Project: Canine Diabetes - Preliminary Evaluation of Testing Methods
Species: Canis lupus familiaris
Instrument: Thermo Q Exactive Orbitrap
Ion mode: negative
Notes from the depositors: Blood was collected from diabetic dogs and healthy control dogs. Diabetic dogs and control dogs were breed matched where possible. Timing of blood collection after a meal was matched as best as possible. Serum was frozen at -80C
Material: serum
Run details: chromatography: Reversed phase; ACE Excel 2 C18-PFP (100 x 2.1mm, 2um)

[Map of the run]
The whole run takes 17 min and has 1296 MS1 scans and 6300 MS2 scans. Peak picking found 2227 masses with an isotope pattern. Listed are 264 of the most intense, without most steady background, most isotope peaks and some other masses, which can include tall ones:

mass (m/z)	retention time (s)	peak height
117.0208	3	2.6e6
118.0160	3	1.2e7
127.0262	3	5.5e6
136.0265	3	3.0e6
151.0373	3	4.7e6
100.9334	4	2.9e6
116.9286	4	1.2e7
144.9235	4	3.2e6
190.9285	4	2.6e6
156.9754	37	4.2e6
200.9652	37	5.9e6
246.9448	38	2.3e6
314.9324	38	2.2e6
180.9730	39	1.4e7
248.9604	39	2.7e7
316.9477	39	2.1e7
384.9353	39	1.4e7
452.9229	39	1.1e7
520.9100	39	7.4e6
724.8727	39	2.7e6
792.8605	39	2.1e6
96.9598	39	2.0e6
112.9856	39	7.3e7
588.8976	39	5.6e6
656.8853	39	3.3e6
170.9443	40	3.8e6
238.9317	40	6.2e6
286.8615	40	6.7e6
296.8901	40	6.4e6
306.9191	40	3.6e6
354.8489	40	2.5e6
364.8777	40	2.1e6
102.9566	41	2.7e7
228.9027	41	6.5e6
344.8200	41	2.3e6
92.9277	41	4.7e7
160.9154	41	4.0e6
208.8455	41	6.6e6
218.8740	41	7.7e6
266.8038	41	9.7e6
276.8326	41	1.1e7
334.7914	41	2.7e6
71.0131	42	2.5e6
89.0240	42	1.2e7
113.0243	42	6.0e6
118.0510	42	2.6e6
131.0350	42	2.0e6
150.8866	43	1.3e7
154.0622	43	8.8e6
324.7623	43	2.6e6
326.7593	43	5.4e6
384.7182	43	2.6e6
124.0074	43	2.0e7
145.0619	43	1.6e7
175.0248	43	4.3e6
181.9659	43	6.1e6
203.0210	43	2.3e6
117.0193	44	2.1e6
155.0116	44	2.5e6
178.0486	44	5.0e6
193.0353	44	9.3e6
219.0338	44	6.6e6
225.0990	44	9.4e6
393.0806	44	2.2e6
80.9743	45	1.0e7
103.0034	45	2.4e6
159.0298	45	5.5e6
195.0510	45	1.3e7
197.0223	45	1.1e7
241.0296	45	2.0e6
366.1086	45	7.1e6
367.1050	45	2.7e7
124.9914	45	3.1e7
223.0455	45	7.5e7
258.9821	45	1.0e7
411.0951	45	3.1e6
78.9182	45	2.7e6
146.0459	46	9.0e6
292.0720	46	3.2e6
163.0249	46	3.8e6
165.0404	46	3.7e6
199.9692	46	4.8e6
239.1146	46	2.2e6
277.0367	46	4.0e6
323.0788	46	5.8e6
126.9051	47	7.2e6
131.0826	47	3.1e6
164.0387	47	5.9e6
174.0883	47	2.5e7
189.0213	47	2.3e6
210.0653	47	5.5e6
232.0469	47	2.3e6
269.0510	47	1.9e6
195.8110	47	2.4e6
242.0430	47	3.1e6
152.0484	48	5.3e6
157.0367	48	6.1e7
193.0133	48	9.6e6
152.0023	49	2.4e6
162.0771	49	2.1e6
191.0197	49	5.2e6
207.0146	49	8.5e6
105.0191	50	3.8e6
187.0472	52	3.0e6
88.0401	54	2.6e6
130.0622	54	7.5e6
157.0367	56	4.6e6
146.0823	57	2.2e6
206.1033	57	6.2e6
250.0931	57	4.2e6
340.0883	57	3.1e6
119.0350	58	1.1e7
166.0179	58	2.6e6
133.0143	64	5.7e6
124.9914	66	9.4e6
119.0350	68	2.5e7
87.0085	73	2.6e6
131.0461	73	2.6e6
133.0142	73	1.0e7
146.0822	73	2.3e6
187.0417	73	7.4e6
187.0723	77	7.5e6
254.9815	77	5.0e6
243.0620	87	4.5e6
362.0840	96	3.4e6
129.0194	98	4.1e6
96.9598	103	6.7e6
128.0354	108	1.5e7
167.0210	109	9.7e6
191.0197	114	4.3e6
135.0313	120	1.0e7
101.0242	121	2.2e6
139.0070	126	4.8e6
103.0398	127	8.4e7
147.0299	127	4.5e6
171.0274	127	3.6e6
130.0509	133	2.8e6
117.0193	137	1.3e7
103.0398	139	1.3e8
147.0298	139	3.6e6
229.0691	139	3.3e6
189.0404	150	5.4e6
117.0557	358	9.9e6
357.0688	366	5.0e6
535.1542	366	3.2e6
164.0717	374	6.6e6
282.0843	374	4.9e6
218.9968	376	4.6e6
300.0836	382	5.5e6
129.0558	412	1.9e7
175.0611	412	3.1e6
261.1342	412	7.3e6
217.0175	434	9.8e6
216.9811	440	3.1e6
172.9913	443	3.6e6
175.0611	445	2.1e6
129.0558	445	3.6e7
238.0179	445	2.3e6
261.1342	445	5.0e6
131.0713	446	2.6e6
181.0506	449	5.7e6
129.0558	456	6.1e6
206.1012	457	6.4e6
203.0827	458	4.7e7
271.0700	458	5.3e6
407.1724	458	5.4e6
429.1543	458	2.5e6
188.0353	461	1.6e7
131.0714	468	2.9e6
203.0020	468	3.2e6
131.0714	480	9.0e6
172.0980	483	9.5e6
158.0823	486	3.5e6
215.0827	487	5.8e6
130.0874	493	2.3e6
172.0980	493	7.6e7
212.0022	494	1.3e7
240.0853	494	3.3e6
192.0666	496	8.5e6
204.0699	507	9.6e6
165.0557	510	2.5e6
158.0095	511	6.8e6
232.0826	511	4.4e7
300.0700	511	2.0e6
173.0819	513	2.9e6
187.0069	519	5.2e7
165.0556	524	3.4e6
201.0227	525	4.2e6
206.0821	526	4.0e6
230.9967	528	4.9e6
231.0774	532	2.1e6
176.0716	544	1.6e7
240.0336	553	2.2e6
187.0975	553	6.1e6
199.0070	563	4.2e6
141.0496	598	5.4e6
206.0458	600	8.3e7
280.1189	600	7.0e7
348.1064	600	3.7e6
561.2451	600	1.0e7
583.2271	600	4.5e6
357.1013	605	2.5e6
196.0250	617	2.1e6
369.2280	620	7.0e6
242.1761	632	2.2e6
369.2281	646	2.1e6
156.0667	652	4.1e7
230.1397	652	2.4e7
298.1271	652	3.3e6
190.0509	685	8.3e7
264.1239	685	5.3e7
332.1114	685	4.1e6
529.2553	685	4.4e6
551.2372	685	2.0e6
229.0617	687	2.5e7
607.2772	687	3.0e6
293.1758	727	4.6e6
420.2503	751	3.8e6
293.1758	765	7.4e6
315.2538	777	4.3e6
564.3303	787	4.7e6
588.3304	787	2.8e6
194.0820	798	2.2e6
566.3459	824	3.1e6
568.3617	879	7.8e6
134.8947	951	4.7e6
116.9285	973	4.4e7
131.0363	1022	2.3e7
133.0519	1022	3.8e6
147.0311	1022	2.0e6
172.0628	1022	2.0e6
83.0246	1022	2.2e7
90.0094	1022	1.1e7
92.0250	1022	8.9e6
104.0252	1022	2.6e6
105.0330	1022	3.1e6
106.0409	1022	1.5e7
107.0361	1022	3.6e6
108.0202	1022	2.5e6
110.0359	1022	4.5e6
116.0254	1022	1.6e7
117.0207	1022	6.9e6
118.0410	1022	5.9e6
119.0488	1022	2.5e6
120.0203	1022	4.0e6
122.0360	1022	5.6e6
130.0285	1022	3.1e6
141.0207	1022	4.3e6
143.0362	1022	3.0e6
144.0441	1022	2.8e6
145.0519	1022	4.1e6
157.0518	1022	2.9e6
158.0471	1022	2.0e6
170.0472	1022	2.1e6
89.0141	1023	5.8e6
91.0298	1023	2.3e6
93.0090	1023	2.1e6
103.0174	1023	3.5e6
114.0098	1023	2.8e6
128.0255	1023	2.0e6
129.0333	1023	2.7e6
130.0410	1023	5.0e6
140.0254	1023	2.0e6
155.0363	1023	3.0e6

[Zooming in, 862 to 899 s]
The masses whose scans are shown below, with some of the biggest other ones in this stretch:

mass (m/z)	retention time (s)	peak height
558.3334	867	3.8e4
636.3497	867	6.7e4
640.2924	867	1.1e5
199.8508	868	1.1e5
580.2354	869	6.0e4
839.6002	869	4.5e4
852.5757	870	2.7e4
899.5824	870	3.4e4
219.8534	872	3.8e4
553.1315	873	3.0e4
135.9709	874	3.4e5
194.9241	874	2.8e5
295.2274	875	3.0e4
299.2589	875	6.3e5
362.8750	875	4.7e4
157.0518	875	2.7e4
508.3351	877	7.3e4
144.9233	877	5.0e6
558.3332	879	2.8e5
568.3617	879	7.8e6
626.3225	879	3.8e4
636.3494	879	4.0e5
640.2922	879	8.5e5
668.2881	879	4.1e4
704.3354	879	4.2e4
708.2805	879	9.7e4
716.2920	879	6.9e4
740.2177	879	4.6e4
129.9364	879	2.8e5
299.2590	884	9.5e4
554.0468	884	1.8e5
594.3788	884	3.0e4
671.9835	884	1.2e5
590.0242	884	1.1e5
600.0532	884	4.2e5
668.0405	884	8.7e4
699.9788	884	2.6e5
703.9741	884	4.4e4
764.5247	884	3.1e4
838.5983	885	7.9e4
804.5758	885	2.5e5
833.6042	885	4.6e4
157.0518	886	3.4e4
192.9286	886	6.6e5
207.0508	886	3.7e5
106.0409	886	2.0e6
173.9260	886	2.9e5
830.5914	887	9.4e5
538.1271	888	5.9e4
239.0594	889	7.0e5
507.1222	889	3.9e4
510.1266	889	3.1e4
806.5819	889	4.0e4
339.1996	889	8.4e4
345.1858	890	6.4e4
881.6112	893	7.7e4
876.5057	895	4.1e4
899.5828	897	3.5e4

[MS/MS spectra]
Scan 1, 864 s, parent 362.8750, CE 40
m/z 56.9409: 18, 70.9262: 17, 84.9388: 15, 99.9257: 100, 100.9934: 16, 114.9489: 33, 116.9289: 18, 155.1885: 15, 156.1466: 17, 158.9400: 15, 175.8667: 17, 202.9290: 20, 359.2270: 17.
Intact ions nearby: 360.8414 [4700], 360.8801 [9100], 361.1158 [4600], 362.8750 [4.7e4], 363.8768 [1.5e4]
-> Likely inorganic or metal-containing ion.

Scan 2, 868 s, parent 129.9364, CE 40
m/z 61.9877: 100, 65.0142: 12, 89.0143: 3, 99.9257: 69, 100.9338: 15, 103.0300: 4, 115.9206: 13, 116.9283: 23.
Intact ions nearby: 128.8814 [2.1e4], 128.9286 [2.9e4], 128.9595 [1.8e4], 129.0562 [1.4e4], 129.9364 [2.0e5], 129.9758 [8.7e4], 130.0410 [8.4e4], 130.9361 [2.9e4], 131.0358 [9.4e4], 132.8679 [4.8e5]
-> Likely inorganic or metal-containing ion.

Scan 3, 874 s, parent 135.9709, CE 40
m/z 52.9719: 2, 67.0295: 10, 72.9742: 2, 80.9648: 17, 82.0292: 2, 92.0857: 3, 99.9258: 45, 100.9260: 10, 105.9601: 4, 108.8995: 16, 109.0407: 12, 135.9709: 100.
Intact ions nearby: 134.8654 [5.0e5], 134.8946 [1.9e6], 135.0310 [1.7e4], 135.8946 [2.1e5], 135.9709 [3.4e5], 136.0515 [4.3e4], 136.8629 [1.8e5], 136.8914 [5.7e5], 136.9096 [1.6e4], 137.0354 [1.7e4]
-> Ion C2H2NO4S-, likely [M-H]- of C2H3NO4S; structure open.

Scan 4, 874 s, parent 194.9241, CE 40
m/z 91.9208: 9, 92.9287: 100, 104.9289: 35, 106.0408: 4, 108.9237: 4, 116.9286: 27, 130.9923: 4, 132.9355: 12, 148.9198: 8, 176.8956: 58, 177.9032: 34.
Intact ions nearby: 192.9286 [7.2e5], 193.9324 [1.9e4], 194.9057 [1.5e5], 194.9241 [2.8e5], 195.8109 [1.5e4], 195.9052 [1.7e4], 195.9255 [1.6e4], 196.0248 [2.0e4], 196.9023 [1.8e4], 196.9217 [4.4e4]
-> Likely inorganic or metal-containing ion.

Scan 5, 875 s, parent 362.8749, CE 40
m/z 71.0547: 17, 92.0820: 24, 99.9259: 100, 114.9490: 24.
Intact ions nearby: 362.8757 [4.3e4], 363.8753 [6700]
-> Likely inorganic or metal-containing ion.

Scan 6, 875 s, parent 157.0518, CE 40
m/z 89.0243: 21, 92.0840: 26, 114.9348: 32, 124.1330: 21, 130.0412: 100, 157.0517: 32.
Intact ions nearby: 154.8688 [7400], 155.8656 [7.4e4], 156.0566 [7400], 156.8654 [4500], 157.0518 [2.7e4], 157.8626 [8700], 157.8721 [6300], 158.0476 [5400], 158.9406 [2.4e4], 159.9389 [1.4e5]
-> Tentative composition C8H5N4-.

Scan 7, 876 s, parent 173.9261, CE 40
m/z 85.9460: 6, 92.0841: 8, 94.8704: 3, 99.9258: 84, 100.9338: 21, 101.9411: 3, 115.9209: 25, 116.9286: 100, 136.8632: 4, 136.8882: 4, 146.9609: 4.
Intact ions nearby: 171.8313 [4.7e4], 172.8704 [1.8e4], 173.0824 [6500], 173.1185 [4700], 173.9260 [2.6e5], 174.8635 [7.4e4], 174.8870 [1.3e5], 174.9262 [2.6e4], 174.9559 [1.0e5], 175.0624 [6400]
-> Likely inorganic or metal-containing ion.

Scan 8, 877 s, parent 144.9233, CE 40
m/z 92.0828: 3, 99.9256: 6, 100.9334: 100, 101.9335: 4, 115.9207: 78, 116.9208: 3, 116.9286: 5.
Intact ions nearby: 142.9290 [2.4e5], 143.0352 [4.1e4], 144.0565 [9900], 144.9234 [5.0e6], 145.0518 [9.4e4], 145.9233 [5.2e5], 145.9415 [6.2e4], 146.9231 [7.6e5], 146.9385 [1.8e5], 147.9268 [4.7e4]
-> Likely inorganic or metal-containing ion.

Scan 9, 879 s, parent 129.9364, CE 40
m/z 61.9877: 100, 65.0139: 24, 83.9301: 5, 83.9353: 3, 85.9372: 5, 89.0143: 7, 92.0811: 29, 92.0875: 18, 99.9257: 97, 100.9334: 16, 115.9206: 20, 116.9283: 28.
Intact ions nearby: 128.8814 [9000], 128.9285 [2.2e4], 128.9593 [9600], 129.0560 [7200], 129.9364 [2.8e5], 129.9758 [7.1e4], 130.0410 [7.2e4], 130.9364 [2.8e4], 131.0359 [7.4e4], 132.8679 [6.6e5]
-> Likely inorganic or metal-containing ion.

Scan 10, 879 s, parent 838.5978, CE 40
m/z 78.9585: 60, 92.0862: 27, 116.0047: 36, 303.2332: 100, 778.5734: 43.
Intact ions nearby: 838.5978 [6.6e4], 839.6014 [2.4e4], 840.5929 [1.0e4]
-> A weak lead: PC O-38:5, C46H84NO7P, [M+HCOO]-. A better scan would help confirm this.
Peaks: m/z 78.9585 O3P- | m/z 303.2332 C20H31O2- | m/z 778.5734 C45H81NO7P- (loss of C2H4O2)

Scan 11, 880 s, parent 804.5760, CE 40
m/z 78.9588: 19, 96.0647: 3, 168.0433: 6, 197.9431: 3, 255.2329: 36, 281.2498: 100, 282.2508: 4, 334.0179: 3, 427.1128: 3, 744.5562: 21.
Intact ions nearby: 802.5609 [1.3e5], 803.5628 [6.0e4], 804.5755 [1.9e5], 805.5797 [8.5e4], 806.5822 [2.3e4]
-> Fragments are those of a phosphatidylcholine. Mass fits PC 16:0_18:1, C42H82NO8P, as [M+HCOO]-.
Peaks: m/z 78.9588 O3P- | m/z 168.0433 C4H11NO4P- | m/z 255.2329 C16H31O2- | m/z 744.5562 C41H79NO8P- (loss of C2H4O2)

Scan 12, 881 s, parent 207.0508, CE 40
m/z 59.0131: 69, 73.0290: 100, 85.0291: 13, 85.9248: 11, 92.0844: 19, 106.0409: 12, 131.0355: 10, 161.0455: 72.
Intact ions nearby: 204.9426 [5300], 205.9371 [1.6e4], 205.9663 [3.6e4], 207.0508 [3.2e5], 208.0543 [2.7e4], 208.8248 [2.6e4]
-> Ion formula C7H11O7-; adduct and structure open.
Peaks: m/z 59.0131 C2H3O2- | m/z 73.0290 C3H5O2- | m/z 85.0291 C4H5O2- | m/z 131.0355 C5H7O4- (loss of C2H4O3) | m/z 161.0455 C6H9O5- (loss of CH2O2)

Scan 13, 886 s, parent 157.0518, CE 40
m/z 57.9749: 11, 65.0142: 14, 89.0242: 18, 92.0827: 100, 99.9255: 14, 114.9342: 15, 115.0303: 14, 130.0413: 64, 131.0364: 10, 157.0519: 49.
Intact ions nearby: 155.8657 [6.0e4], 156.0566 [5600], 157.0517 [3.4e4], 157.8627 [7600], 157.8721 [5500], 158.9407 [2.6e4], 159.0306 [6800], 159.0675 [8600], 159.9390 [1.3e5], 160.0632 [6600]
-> Tentative composition C8H5N4-. Some main peaks are unassigned, so the spectrum may be mixed.

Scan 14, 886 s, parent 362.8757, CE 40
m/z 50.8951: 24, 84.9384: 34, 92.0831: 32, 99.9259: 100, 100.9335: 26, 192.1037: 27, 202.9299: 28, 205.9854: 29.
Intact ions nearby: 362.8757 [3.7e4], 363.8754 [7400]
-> Likely inorganic or metal-containing ion.

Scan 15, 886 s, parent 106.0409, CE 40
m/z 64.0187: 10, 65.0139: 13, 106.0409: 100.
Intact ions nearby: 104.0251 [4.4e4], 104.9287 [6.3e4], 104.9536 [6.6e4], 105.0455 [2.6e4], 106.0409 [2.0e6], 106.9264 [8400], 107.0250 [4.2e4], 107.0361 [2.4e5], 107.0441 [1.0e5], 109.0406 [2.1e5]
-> Ion C5H4N3-, likely [M-H]- of C5H5N3; structure open.
Peaks: m/z 64.0187 C4H2N- (loss of CH2N2) | m/z 65.0139 C3HN2- (loss of C2H3N) | m/z 106.0409 precursor
Ranked candidates for C5H5N3 [M-H]-: 6% 2-(1-aminoethylidene)propanedinitrile, CC(N)=C(C#N)C#N | 5% CC(CC#N)=NC#N (in silico) | 89% other

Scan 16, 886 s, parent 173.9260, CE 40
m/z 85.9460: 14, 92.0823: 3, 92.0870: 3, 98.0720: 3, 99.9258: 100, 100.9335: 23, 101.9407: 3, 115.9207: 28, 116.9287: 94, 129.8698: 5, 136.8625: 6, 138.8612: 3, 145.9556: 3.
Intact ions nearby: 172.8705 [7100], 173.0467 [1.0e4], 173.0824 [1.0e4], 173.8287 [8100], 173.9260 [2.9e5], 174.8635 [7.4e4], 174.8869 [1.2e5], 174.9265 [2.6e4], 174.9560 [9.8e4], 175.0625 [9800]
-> Likely inorganic or metal-containing ion.

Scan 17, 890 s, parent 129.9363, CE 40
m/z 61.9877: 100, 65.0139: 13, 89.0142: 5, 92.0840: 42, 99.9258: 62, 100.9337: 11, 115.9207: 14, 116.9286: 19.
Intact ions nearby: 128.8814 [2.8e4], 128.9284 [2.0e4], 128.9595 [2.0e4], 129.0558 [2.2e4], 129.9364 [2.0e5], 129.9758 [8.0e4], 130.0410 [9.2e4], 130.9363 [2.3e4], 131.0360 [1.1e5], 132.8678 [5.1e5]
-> Likely inorganic or metal-containing ion.

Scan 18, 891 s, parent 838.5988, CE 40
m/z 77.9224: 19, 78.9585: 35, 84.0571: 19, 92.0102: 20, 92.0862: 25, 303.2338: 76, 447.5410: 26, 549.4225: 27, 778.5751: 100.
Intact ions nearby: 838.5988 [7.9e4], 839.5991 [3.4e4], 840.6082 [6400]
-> Probably PC O-38:5, C46H84NO7P, as [M+HCOO]-.
Peaks: m/z 78.9585 O3P- | m/z 303.2338 C20H31O2- | m/z 778.5751 C45H81NO7P- (loss of C2H4O2)

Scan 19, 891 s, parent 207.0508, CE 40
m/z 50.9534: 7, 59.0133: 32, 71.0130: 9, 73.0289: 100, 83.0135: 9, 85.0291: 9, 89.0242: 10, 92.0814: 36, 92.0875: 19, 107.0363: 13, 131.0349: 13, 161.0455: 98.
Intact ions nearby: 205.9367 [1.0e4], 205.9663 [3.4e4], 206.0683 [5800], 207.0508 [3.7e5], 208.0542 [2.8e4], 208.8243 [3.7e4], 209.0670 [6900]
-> Ion formula C7H11O7-; adduct and structure open.
Peaks: m/z 59.0133 C2H3O2- | m/z 71.0130 C3H3O2- | m/z 73.0289 C3H5O2- | m/z 83.0135 C4H3O2- | m/z 85.0291 C4H5O2- | m/z 89.0242 C3H5O3- | m/z 131.0349 C5H7O4- (loss of C2H4O3) | m/z 161.0455 C6H9O5- (loss of CH2O2)

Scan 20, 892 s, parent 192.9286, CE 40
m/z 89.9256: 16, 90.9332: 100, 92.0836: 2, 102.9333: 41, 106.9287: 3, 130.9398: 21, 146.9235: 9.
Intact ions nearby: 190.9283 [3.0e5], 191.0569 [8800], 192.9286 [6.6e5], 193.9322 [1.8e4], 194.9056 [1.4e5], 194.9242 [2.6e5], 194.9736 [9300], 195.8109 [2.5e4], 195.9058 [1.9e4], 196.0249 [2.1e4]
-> Likely inorganic or metal-containing ion.

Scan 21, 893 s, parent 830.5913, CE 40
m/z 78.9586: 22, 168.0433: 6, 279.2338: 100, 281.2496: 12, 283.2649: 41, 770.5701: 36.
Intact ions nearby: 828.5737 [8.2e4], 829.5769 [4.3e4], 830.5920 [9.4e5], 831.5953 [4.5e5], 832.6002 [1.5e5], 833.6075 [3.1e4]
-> [M+HCOO]- of PC 18:0_18:2, C44H84NO8P (rule-based lipid annotation).
Peaks: m/z 78.9586 O3P- | m/z 168.0433 C4H11NO4P- | m/z 279.2338 C18H31O2- | m/z 281.2496 C18H33O2- | m/z 283.2649 C18H35O2- | m/z 770.5701 C43H81NO8P- (loss of C2H4O2)

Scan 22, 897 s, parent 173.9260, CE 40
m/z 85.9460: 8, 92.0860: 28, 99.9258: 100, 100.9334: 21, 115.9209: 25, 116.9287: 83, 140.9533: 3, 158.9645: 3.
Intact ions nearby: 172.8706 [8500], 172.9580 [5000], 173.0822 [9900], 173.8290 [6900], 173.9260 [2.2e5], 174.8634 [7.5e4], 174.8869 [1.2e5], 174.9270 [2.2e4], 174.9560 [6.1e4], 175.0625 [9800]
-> Likely inorganic or metal-containing ion.

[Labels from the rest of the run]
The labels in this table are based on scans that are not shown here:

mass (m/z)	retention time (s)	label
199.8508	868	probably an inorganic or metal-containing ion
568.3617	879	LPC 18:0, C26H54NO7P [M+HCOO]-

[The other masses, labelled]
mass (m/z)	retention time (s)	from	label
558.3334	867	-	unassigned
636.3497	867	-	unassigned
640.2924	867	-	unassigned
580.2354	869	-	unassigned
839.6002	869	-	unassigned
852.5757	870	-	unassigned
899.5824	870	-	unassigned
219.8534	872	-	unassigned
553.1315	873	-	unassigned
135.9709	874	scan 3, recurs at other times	probably C2H3NO4S [M-H]- (perhaps background, or a peak's tail)
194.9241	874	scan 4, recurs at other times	probably an inorganic or metal-containing ion (perhaps background, or a peak's tail)
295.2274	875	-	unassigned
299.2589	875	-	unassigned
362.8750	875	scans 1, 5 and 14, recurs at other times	probably an inorganic or metal-containing ion (perhaps background, or a peak's tail)
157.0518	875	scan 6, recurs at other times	tentatively C8H5N4- (perhaps background, or a peak's tail)
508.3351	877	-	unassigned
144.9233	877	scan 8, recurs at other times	probably an inorganic or metal-containing ion (perhaps background, or a peak's tail)
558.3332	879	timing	probably [M+Cl]- of the molecule that gives 568.3617 (LPC 18:0)
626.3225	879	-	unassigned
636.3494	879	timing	probably [M+HCOO+HCOONa]- of the molecule that gives 568.3617 (LPC 18:0)
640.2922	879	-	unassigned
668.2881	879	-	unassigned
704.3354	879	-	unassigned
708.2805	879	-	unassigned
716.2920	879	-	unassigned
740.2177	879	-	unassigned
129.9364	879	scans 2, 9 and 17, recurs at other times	probably an inorganic or metal-containing ion (perhaps background, or a peak's tail)
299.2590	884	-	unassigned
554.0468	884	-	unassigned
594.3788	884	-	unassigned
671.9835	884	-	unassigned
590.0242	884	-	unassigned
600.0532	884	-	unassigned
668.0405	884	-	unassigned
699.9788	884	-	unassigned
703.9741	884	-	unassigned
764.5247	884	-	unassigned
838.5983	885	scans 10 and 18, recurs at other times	likely PC O-38:5, C46H84NO7P [M+HCOO]- (perhaps background, or a peak's tail)
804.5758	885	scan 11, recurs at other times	PC 16:0_18:1, C42H82NO8P [M+HCOO]- (perhaps background, or a peak's tail)
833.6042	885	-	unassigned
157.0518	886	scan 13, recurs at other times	tentatively C8H5N4- (the spectrum may be mixed) (perhaps background, or a peak's tail)
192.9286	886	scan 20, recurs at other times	probably an inorganic or metal-containing ion (perhaps background, or a peak's tail)
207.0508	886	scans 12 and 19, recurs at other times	C7H11O7- (perhaps background, or a peak's tail)
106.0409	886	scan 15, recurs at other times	probably C5H5N3 [M-H]- (perhaps background, or a peak's tail)
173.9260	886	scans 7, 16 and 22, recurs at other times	probably an inorganic or metal-containing ion (perhaps background, or a peak's tail)
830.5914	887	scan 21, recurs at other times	PC 18:0_18:2, C44H84NO8P [M+HCOO]- (perhaps background, or a peak's tail)
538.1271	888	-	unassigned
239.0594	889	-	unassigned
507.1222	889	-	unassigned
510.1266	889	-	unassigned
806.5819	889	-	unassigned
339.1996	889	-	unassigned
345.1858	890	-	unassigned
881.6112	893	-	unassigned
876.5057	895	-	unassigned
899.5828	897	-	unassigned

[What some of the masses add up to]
- At 879 s, 3 masses probably come from one molecule, LPC 18:0 (C26H54NO7P): 568.3617 [M+HCOO]-, 558.3332 [M+Cl]- and 636.3494 [M+HCOO+HCOONa]-.